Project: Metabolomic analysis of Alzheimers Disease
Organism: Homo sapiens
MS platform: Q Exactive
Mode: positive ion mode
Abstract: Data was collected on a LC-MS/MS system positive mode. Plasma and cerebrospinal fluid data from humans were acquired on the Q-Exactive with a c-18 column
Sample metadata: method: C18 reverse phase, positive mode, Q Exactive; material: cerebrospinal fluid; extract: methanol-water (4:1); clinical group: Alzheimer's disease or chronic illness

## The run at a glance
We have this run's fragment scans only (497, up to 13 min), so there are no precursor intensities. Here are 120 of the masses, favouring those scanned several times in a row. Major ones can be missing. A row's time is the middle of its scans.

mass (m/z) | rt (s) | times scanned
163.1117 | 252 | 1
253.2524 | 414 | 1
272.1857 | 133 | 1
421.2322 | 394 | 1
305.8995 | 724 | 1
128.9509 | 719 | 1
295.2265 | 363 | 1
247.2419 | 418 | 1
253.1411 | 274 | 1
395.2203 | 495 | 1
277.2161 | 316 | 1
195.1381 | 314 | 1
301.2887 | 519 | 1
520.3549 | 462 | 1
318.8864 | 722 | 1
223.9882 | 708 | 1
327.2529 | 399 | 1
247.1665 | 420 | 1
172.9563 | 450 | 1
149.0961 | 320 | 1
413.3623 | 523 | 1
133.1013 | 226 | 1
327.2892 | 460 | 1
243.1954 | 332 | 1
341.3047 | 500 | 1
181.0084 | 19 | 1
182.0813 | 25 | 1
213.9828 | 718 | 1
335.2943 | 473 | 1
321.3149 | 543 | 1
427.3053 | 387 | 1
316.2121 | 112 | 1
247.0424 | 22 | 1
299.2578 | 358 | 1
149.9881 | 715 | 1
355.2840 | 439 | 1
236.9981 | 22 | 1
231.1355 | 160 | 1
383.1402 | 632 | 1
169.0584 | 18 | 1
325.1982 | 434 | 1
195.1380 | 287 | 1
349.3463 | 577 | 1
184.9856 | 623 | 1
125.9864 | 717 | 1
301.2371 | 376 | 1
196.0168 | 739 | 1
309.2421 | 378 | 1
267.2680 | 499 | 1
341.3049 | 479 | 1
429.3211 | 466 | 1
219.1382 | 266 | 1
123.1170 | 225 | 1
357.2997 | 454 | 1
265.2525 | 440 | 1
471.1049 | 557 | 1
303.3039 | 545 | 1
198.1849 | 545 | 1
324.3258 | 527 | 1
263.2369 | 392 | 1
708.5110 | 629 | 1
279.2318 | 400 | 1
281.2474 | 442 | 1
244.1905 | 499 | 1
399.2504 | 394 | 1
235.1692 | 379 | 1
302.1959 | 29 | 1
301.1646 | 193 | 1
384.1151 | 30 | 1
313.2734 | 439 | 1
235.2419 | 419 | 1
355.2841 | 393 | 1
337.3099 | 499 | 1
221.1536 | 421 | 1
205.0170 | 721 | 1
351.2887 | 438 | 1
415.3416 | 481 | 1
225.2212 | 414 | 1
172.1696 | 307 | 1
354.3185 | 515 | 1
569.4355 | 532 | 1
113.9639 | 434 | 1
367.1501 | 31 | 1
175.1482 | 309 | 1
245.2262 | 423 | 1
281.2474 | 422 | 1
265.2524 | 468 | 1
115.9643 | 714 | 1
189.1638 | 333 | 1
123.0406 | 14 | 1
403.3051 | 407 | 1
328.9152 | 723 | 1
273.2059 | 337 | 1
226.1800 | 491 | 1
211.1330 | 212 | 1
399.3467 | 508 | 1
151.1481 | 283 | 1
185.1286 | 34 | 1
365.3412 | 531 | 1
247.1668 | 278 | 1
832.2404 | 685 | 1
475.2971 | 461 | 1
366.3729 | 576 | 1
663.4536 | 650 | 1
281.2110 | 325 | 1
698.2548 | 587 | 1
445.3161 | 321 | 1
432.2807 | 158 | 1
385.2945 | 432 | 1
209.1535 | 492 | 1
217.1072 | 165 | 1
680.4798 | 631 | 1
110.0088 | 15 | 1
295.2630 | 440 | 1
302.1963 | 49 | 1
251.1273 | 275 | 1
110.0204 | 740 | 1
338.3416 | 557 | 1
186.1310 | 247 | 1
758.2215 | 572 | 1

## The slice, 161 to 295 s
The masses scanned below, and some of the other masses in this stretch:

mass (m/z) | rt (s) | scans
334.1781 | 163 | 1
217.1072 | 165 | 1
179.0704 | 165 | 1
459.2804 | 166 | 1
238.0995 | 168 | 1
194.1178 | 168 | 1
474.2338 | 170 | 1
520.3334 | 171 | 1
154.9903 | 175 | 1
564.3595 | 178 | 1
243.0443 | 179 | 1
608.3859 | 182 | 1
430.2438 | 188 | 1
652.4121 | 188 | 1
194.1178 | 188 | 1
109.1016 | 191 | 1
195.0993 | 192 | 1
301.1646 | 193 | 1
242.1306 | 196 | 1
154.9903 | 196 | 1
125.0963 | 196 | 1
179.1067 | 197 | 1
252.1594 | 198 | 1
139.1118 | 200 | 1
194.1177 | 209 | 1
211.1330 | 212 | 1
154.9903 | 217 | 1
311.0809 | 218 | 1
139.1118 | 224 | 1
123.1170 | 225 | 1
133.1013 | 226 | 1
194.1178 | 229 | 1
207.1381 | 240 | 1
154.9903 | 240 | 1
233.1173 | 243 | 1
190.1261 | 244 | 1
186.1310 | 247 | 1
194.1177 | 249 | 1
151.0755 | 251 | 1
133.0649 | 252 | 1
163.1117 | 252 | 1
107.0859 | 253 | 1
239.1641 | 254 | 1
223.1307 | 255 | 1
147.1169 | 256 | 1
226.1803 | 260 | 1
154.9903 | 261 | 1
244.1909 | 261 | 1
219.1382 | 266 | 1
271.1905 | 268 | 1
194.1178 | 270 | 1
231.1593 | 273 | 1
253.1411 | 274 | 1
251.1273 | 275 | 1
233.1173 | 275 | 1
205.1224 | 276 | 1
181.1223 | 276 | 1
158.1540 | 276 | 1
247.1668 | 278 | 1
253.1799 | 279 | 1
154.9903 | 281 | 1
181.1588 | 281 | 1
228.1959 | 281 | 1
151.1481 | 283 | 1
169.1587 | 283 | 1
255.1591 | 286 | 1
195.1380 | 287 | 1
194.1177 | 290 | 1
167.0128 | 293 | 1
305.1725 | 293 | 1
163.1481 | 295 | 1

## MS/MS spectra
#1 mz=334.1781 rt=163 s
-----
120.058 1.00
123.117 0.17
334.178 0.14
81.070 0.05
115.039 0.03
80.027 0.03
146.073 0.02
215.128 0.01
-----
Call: Ion C16H29ClNO4+, likely [M+H]+ of C16H28ClNO4; structure open.
Ranked candidates for C16H28ClNO4 [M+H]+:
CC1(C)CC(OC(=O)CCCC(=O)O)CC(C)(C)N1CCCl (in silico), p=0.14
other, p=0.86
Annotated peaks:
81.070 = C6H9+
120.058 = C5H11ClN+
123.117 = C9H15+
334.178 = C16H29ClNO4+ precursor

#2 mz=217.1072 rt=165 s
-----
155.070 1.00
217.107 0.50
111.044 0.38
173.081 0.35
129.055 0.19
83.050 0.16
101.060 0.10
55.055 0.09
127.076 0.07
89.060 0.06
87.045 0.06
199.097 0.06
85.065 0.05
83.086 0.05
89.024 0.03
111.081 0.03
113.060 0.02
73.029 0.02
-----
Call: Tentatively Lactone G (AA-DEG), O=C1CCCCC(=O)OCCOCCO1 (C10H16O5, [M+H]+).
Ranked candidates for C10H16O5 [M+H]+:
Lactone G (AA-DEG), O=C1CCCCC(=O)OCCOCCO1, p=0.62
other, p=0.38
Annotated peaks:
55.055 = C4H7+ loss of C6H10O5
83.050 = C5H7O+ loss of C5H10O4
83.086 = C6H11+ loss of C4H6O5
85.065 = C5H9O+ loss of C5H8O4
87.045 = C4H7O2+ loss of C6H10O3
89.060 = C4H9O2+ loss of C6H8O3
101.060 = C5H9O2+ loss of C5H8O3
111.044 = C6H7O2+ loss of C4H10O3
127.076 = C7H11O2+ loss of C3H6O3
129.055 = C6H9O3+ loss of C4H8O2
155.070 = C8H11O3+ loss of C2H6O2
173.081 = C8H13O4+ loss of C2H4O
199.097 = C10H15O4+ loss of H2O
217.107 = C10H17O5+ precursor

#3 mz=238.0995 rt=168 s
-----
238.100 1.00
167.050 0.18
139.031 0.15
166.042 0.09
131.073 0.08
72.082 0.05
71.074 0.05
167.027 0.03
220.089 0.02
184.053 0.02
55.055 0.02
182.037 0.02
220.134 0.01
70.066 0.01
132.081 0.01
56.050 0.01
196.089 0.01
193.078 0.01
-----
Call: Tentatively Radafaxine, CC1NC(C)(C)COC1(O)c1cccc(Cl)c1 (C13H18ClNO2, [M+H-H2O]+). Class: Oxazinanes.
Ranked candidates for C13H18ClNO2 [M+H-H2O]+:
Radafaxine, CC1NC(C)(C)COC1(O)c1cccc(Cl)c1, p=0.67
hydroxybupropion, CC(NC(C)(C)CO)C(=O)c1cccc(Cl)c1, p=0.23
other, p=0.10
Annotated peaks:
55.055 = C4H7+ loss of C9H10ClNO
56.050 = C3H6N+ loss of C10H11ClO
70.066 = C4H8N+ loss of C9H9ClO
72.082 = C4H10N+ loss of C9H7ClO
131.073 = C9H9N+•
132.081 = C9H10N+ loss of C4H7ClO
139.031 = C8H8Cl+ loss of C5H9NO
166.042 = C9H9ClN+ loss of C4H8O
167.050 = C9H10ClN+•
182.037 = C9H9ClNO+ loss of C4H8
184.053 = C9H11ClNO+ loss of C4H6
193.078 = C12H14Cl+ loss of CH3NO
196.089 = C11H15ClN+ loss of C2H2O
220.089 = C13H15ClN+ loss of H2O
238.100 = C13H17ClNO+ precursor

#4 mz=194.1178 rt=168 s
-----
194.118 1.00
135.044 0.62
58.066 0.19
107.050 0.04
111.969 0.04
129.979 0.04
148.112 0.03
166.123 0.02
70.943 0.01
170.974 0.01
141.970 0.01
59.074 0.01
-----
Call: Tentatively (4-carboxyphenyl)methyl-trimethylazanium, C[N+](C)(C)Cc1ccc(C(=O)O)cc1 (C11H16NO2, [M]+).
Ranked candidates for C11H16NO2 [M]+:
(4-carboxyphenyl)methyl-trimethylazanium, C[N+](C)(C)Cc1ccc(C(=O)O)cc1, p=0.58
(3-carboxyphenyl)methyl-trimethylazanium, C[N+](C)(C)Cc1cccc(C(=O)O)c1, p=0.06
other, p=0.36
Annotated peaks:
58.066 = C3H8N+ loss of C8H8O2
107.050 = C7H7O+ loss of C4H9NO
135.044 = C8H7O2+ loss of C3H9N
148.112 = C10H14N+ loss of CH2O2
194.118 = C11H16NO2+ precursor

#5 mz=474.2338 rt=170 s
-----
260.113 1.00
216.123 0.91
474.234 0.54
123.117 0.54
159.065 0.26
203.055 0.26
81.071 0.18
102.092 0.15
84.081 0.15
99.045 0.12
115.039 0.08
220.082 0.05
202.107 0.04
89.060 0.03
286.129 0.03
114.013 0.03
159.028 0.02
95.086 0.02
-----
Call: Tentative composition C22H36NO10+.
Annotated peaks:
81.071 = C6H9+
84.081 = C5H10N+
99.045 = C5H7O2+
102.092 = C5H12NO+
115.039 = C5H7O3+
123.117 = C9H15+
159.065 = C7H11O4+
202.107 = C9H16NO4+
203.055 = C8H11O6+
216.123 = C10H18NO4+
220.082 = C8H14NO6+
260.113 = C11H18NO6+
474.234 = C22H36NO10+ precursor

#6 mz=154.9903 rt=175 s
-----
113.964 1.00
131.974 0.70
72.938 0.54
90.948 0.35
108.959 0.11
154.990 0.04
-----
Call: Likely inorganic or metal-containing ion.

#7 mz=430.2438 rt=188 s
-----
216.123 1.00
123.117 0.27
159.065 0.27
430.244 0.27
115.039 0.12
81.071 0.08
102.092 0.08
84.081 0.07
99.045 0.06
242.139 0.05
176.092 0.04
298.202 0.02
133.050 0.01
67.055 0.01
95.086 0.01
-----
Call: [M+H]+ of C21H35NO8, probably COC(=O)CCC(=O)OCCN1C(C)(C)CC(OC(=O)CCC(=O)OC)CC1(C)C.
Ranked candidates for C21H35NO8 [M+H]+:
COC(=O)CCC(=O)OCCN1C(C)(C)CC(OC(=O)CCC(=O)OC)CC1(C)C, p=0.78
other, p=0.22
Annotated peaks:
81.071 = C6H9+
84.081 = C5H10N+ tetrahydropyridinium (piperidine type)
99.045 = C5H7O2+
102.092 = C5H12NO+
115.039 = C5H7O3+
123.117 = C9H15+
159.065 = C7H11O4+
176.092 = C7H14NO4+
216.123 = C10H18NO4+
430.244 = C21H36NO8+ precursor

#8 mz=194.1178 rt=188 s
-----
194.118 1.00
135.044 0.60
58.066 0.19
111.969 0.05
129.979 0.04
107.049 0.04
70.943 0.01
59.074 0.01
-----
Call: Tentatively (4-carboxyphenyl)methyl-trimethylazanium, C[N+](C)(C)Cc1ccc(C(=O)O)cc1 (C11H16NO2, [M]+).
Ranked candidates for C11H16NO2 [M]+:
(4-carboxyphenyl)methyl-trimethylazanium, C[N+](C)(C)Cc1ccc(C(=O)O)cc1, p=0.58
(3-carboxyphenyl)methyl-trimethylazanium, C[N+](C)(C)Cc1cccc(C(=O)O)c1, p=0.06
other, p=0.36
Annotated peaks:
58.066 = C3H8N+ loss of C8H8O2
107.049 = C7H7O+ loss of C4H9NO
135.044 = C8H7O2+ loss of C3H9N
194.118 = C11H16NO2+ precursor

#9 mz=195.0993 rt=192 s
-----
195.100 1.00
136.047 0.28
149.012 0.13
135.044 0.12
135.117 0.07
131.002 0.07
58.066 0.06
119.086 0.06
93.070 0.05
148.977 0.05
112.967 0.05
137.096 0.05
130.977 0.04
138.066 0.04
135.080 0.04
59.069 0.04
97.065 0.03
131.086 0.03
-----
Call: Tentative composition C9H16NaO3+. This spectrum alone may not be enough to confirm it.

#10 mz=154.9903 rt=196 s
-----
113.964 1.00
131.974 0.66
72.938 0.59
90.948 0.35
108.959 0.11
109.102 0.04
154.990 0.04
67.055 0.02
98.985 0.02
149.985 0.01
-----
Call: Likely inorganic or metal-containing ion.

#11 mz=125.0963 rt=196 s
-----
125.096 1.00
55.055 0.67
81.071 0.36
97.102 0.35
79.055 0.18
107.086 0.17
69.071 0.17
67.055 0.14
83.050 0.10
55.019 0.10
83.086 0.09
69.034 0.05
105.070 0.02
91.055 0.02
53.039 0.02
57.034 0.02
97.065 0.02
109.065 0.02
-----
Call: Ion C8H13O+, likely [M+H]+ of C8H12O; structure open.
Annotated peaks:
55.019 = C3H3O+ loss of C5H10
55.055 = C4H7+ loss of C4H6O
67.055 = C5H7+ loss of C3H6O
69.034 = C4H5O+ loss of C4H8
69.071 = C5H9+ loss of C3H4O
79.055 = C6H7+ loss of C2H6O
81.071 = C6H9+ loss of C2H4O
83.050 = C5H7O+ loss of C3H6
83.086 = C6H11+ loss of C2H2O
97.102 = C7H13+ loss of CO
107.086 = C8H11+ loss of H2O
125.096 = C8H13O+ precursor

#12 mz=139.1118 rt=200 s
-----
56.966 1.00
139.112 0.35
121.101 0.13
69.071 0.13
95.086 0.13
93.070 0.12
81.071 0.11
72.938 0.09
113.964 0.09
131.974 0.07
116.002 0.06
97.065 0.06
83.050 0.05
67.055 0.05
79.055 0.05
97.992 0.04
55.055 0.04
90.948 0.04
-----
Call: Composition C9H15O+; not identified further. Much of the strong signal is not assigned to this ion.

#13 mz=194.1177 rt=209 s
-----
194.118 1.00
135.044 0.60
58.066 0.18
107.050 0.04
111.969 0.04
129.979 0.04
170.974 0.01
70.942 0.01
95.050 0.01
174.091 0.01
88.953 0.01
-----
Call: Tentatively (4-carboxyphenyl)methyl-trimethylazanium, C[N+](C)(C)Cc1ccc(C(=O)O)cc1 (C11H16NO2, [M]+).
Ranked candidates for C11H16NO2 [M]+:
(4-carboxyphenyl)methyl-trimethylazanium, C[N+](C)(C)Cc1ccc(C(=O)O)cc1, p=0.58
(3-carboxyphenyl)methyl-trimethylazanium, C[N+](C)(C)Cc1cccc(C(=O)O)c1, p=0.06
other, p=0.36
Annotated peaks:
58.066 = C3H8N+ loss of C8H8O2
107.050 = C7H7O+ loss of C4H9NO
135.044 = C8H7O2+ loss of C3H9N
194.118 = C11H16NO2+ precursor

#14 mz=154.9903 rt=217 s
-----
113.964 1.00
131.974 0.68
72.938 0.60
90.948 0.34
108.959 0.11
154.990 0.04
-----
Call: Likely inorganic or metal-containing ion.

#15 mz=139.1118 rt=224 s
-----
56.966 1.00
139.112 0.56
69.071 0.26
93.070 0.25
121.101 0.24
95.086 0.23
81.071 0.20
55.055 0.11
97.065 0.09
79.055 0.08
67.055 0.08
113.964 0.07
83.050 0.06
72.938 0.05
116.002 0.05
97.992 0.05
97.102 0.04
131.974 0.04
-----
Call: Composition C9H15O+; not identified further.
Ranked candidates:
Trans,cis-2,6-Nonadienal, CCC=CCCC=CC=O as [M+H]+, p=0.10
4-Hydroxynonenal, CCCCCC(O)C=CC=O as [M+H-H2O]+, p=0.05
2-prop-2-enylcyclohexan-1-one, C=CCC1CCCCC1=O as [M+H]+, p=0.03
other, p=0.82
Annotated peaks:
55.055 = C4H7+ loss of C5H8O
67.055 = C5H7+ loss of C4H8O
69.071 = C5H9+ loss of C4H6O
79.055 = C6H7+ loss of C3H8O
81.071 = C6H9+ loss of C3H6O
83.050 = C5H7O+ loss of C4H8
93.070 = C7H9+ loss of C2H6O
95.086 = C7H11+ loss of C2H4O
97.065 = C6H9O+ loss of C3H6
97.102 = C7H13+ loss of C2H2O
121.101 = C9H13+ loss of H2O
139.112 = C9H15O+ precursor

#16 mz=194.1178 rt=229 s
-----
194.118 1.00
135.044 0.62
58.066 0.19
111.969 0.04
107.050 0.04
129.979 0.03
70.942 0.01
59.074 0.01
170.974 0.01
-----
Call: Tentatively (4-carboxyphenyl)methyl-trimethylazanium, C[N+](C)(C)Cc1ccc(C(=O)O)cc1 (C11H16NO2, [M]+).
Ranked candidates for C11H16NO2 [M]+:
(4-carboxyphenyl)methyl-trimethylazanium, C[N+](C)(C)Cc1ccc(C(=O)O)cc1, p=0.58
(3-carboxyphenyl)methyl-trimethylazanium, C[N+](C)(C)Cc1cccc(C(=O)O)c1, p=0.06
other, p=0.36
Annotated peaks:
58.066 = C3H8N+ loss of C8H8O2
107.050 = C7H7O+ loss of C4H9NO
135.044 = C8H7O2+ loss of C3H9N
194.118 = C11H16NO2+ precursor

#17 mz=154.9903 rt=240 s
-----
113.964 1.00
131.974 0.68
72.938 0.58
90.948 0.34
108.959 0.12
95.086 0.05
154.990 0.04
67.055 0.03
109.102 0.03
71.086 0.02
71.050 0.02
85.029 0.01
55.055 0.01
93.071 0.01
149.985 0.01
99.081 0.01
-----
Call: Likely inorganic or metal-containing ion.

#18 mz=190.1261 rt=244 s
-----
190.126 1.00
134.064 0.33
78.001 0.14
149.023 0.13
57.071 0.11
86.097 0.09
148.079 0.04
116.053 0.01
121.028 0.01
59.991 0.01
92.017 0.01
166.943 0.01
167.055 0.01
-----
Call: Ion C9H20NOS+, likely [M+H]+ of C9H19NOS; structure open.
Annotated peaks:
57.071 = C4H9+ loss of C5H11NOS
78.001 = CH4NOS+ loss of C8H16
86.097 = C5H12N+ loss of C4H8OS
134.064 = C5H12NOS+ loss of C4H8
148.079 = C6H14NOS+ loss of C3H6
190.126 = C9H20NOS+ precursor

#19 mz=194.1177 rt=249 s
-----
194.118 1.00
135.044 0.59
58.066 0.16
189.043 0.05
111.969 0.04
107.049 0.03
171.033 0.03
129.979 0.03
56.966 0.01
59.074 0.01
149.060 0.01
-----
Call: Tentatively (4-carboxyphenyl)methyl-trimethylazanium, C[N+](C)(C)Cc1ccc(C(=O)O)cc1 (C11H16NO2, [M]+).
Ranked candidates for C11H16NO2 [M]+:
(4-carboxyphenyl)methyl-trimethylazanium, C[N+](C)(C)Cc1ccc(C(=O)O)cc1, p=0.58
(3-carboxyphenyl)methyl-trimethylazanium, C[N+](C)(C)Cc1cccc(C(=O)O)c1, p=0.06
other, p=0.36
Annotated peaks:
58.066 = C3H8N+ loss of C8H8O2
107.049 = C7H7O+ loss of C4H9NO
135.044 = C8H7O2+ loss of C3H9N
194.118 = C11H16NO2+ precursor

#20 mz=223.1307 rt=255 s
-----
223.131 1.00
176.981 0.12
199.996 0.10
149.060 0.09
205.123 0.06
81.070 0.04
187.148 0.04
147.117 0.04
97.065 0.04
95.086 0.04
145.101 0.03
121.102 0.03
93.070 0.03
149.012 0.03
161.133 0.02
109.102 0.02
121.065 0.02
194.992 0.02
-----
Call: Fragments with one fitting formula: 109.102 C8H13+, 97.065 C6H9O+, 95.086 C7H11+, 81.070 C6H9+.

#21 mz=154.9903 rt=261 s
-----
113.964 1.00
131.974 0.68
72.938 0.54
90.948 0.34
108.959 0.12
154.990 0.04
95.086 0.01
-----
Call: Likely inorganic or metal-containing ion.

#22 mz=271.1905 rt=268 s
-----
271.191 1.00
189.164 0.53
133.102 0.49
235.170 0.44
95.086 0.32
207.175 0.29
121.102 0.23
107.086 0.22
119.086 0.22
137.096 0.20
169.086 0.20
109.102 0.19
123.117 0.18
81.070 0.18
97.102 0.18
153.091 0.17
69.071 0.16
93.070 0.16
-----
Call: Ion C15H27O4+, likely [M+H]+ of C15H26O4; structure open.
Annotated peaks:
69.071 = C5H9+
81.070 = C6H9+ loss of C9H18O4
93.070 = C7H9+ loss of C8H18O4
95.086 = C7H11+ loss of C8H16O4
97.102 = C7H13+ loss of C8H14O4
107.086 = C8H11+ loss of C7H16O4
109.102 = C8H13+ loss of C7H14O4
119.086 = C9H11+
121.102 = C9H13+ loss of C6H14O4
123.117 = C9H15+ loss of C6H12O4
133.102 = C10H13+
137.096 = C9H13O+ loss of C6H14O3
153.091 = C9H13O2+ loss of C6H14O2
169.086 = C9H13O3+ loss of C6H14O
189.164 = C14H21+
207.175 = C14H23O+ loss of CH2O2 + H2O
235.170 = C15H23O2+ loss of 2 H2O
271.191 = C15H27O4+ precursor

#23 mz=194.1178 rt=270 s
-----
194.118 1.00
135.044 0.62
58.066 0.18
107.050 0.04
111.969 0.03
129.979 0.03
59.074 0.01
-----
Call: Tentatively (4-carboxyphenyl)methyl-trimethylazanium, C[N+](C)(C)Cc1ccc(C(=O)O)cc1 (C11H16NO2, [M]+).
Ranked candidates for C11H16NO2 [M]+:
(4-carboxyphenyl)methyl-trimethylazanium, C[N+](C)(C)Cc1ccc(C(=O)O)cc1, p=0.58
(3-carboxyphenyl)methyl-trimethylazanium, C[N+](C)(C)Cc1cccc(C(=O)O)c1, p=0.06
other, p=0.36
Annotated peaks:
58.066 = C3H8N+ loss of C8H8O2
107.050 = C7H7O+ loss of C4H9NO
135.044 = C8H7O2+ loss of C3H9N
194.118 = C11H16NO2+ precursor

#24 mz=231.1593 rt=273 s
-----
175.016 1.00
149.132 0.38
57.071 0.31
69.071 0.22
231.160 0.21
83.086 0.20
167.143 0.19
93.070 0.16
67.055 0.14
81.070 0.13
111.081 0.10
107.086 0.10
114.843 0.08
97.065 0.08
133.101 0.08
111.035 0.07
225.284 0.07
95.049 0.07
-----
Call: Composition C12H23O4+; not identified further. Class: Fatty Acyls.
Annotated peaks:
57.071 = C4H9+ loss of C8H14O4
67.055 = C5H7+ loss of C7H16O4
69.071 = C5H9+ loss of C7H14O4
81.070 = C6H9+ loss of C6H14O4
83.086 = C6H11+ loss of C6H12O4
93.070 = C7H9+
95.049 = C6H7O+
97.065 = C6H9O+ loss of C6H14O3
107.086 = C8H11+
111.081 = C7H11O+ loss of C5H12O3
133.101 = C10H13+
149.132 = C11H17+
167.143 = C11H19O+ loss of CH2O2 + H2O
231.160 = C12H23O4+ precursor

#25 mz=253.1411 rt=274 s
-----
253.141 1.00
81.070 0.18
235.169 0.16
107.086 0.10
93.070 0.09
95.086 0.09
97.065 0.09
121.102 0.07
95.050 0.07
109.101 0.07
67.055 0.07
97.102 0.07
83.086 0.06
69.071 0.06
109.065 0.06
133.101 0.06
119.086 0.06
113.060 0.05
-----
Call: Tentative composition C12H22NaO4+.
Ranked candidates for C12H22O4 [M+Na]+:
Dodecanedioic acid, O=C(O)CCCCCCCCCCC(=O)O, p=0.22
other, p=0.78
Annotated peaks:
67.055 = C5H7+ loss of C7H15NaO4
69.071 = C5H9+ loss of C7H13NaO4
81.070 = C6H9+ loss of C6H13NaO4
83.086 = C6H11+ loss of C6H11NaO4
93.070 = C7H9+
95.050 = C6H7O+
95.086 = C7H11+ loss of C5H11NaO4
97.065 = C6H9O+ loss of C6H13NaO3
97.102 = C7H13+ loss of C5H9NaO4
107.086 = C8H11+
109.065 = C7H9O+
109.101 = C8H13+ loss of C4H9NaO4
113.060 = C6H9O2+ loss of C6H13NaO2
119.086 = C9H11+
121.102 = C9H13+
133.101 = C10H13+
253.141 = C12H22NaO4+ precursor

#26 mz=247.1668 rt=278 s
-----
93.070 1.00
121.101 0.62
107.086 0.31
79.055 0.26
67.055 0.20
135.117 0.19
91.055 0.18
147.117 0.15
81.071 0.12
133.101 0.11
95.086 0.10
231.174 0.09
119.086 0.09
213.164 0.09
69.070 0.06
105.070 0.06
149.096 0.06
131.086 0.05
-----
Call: Tentative formulas, best first: C14H24NaO2+, score 0.12. Fragments with one fitting formula: 135.117 C10H15+, 121.101 C9H13+, 107.086 C8H11+, 95.086 C7H11+, 93.070 C7H9+, 81.071 C6H9+, 79.055 C6H7+, 69.070 C5H9+, 67.055 C5H7+.

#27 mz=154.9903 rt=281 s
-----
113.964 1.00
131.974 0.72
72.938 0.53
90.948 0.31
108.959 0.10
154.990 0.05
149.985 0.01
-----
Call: Likely inorganic or metal-containing ion.

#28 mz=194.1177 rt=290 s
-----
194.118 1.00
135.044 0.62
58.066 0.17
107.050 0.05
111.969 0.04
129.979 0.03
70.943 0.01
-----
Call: Tentatively (4-carboxyphenyl)methyl-trimethylazanium, C[N+](C)(C)Cc1ccc(C(=O)O)cc1 (C11H16NO2, [M]+).
Ranked candidates for C11H16NO2 [M]+:
(4-carboxyphenyl)methyl-trimethylazanium, C[N+](C)(C)Cc1ccc(C(=O)O)cc1, p=0.58
(3-carboxyphenyl)methyl-trimethylazanium, C[N+](C)(C)Cc1cccc(C(=O)O)c1, p=0.06
other, p=0.36
Annotated peaks:
58.066 = C3H8N+ loss of C8H8O2
107.050 = C7H7O+ loss of C4H9NO
135.044 = C8H7O2+ loss of C3H9N
194.118 = C11H16NO2+ precursor

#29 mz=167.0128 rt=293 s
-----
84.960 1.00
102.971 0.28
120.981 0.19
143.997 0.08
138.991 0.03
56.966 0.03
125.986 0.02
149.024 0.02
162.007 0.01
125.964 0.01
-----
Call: Likely inorganic or metal-containing ion.

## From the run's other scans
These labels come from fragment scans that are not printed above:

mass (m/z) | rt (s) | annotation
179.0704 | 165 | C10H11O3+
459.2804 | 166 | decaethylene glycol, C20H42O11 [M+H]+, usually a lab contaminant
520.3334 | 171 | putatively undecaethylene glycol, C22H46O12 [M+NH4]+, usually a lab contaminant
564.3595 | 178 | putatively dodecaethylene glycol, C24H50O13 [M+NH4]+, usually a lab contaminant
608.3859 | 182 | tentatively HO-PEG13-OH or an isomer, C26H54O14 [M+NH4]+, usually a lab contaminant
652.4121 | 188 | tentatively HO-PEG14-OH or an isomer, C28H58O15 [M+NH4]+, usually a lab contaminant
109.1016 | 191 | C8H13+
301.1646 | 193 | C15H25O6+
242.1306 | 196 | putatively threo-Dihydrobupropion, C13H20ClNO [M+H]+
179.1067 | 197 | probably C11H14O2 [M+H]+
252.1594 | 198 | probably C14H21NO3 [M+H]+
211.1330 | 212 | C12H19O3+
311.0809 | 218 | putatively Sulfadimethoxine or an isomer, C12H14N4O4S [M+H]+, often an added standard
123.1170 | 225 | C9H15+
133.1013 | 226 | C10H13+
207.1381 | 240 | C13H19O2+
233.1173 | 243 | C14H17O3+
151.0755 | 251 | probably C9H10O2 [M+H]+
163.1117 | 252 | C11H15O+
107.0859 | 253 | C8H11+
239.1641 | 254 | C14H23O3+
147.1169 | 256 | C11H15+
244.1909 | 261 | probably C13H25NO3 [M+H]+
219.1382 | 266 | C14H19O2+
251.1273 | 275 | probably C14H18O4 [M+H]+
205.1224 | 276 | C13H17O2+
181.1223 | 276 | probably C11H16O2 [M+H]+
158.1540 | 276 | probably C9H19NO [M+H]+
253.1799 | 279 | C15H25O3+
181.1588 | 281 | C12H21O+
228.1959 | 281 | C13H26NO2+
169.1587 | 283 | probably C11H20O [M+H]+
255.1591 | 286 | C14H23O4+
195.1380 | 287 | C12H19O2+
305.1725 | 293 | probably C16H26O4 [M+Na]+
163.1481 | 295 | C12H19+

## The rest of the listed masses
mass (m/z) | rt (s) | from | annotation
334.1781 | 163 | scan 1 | probably C16H28ClNO4 [M+H]+
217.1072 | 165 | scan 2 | tentatively Lactone G (AA-DEG), C10H16O5 [M+H]+, usually a lab contaminant
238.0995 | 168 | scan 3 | tentatively Radafaxine, C13H18ClNO2 [M+H-H2O]+
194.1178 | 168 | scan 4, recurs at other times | tentatively (4-carboxyphenyl)methyl-trimethylazanium, C11H16NO2 [M]+, usually a lab contaminant (perhaps background, or a peak's tail)
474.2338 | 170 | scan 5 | tentatively C22H36NO10+
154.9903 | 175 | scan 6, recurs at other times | probably an inorganic or metal-containing ion (perhaps background, or a peak's tail)
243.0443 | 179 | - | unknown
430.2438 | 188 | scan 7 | likely COC(=O)CCC(=O)OCCN1C(C)(C)CC(OC(=O)CCC(=O)OC)CC1(C)C, C21H35NO8 [M+H]+, usually a lab contaminant
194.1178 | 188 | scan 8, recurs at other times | tentatively (4-carboxyphenyl)methyl-trimethylazanium, C11H16NO2 [M]+, usually a lab contaminant (perhaps background, or a peak's tail)
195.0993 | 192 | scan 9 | tentatively C9H16NaO3+
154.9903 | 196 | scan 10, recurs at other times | probably an inorganic or metal-containing ion (perhaps background, or a peak's tail)
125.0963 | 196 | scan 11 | probably C8H12O [M+H]+
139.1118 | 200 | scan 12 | probably C9H15O+ (the spectrum may be mixed)
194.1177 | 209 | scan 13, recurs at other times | tentatively (4-carboxyphenyl)methyl-trimethylazanium, C11H16NO2 [M]+, usually a lab contaminant (perhaps background, or a peak's tail)
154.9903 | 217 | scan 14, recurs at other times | probably an inorganic or metal-containing ion (perhaps background, or a peak's tail)
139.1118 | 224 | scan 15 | C9H15O+
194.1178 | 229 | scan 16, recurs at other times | tentatively (4-carboxyphenyl)methyl-trimethylazanium, C11H16NO2 [M]+, usually a lab contaminant (perhaps background, or a peak's tail)
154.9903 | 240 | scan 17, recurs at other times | probably an inorganic or metal-containing ion (perhaps background, or a peak's tail)
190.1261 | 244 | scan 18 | probably C9H19NOS [M+H]+
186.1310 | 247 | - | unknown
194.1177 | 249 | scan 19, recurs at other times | tentatively (4-carboxyphenyl)methyl-trimethylazanium, C11H16NO2 [M]+, usually a lab contaminant (perhaps background, or a peak's tail)
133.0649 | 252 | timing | probably [M+H-H2O]+ of the molecule that gives 151.0755 (C9H10O2)
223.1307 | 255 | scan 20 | unknown
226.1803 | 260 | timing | probably [M+H-H2O]+ of the molecule that gives 244.1909 (C13H25NO3)
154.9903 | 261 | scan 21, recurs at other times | probably an inorganic or metal-containing ion (perhaps background, or a peak's tail)
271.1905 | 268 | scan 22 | probably C15H26O4 [M+H]+
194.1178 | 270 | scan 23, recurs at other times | tentatively (4-carboxyphenyl)methyl-trimethylazanium, C11H16NO2 [M]+, usually a lab contaminant (perhaps background, or a peak's tail)
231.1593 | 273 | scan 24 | C12H23O4+
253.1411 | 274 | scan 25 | tentatively C12H22NaO4+
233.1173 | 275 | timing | probably [M+H-H2O]+ of the molecule that gives 251.1273 (C14H18O4)
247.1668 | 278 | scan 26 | unknown
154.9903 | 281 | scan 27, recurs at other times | probably an inorganic or metal-containing ion (perhaps background, or a peak's tail)
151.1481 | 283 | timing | probably [M+H-H2O]+ of the molecule that gives 169.1587 (C11H20O)
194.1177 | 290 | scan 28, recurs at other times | tentatively (4-carboxyphenyl)methyl-trimethylazanium, C11H16NO2 [M]+, usually a lab contaminant (perhaps background, or a peak's tail)
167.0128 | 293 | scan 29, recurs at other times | probably an inorganic or metal-containing ion (perhaps background, or a peak's tail)

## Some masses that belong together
- At 251 s, 2 masses probably come from one molecule, C9H10O2: 151.0755 [M+H]+ and 133.0649 [M+H-H2O]+.
- At 261 s, 2 masses probably come from one molecule, C13H25NO3: 244.1909 [M+H]+ and 226.1803 [M+H-H2O]+.
- At 275 s, 2 masses probably come from one molecule, C14H18O4: 251.1273 [M+H]+ and 233.1173 [M+H-H2O]+.
- At 283 s, 2 masses probably come from one molecule, C11H20O: 169.1587 [M+H]+ and 151.1481 [M+H-H2O]+.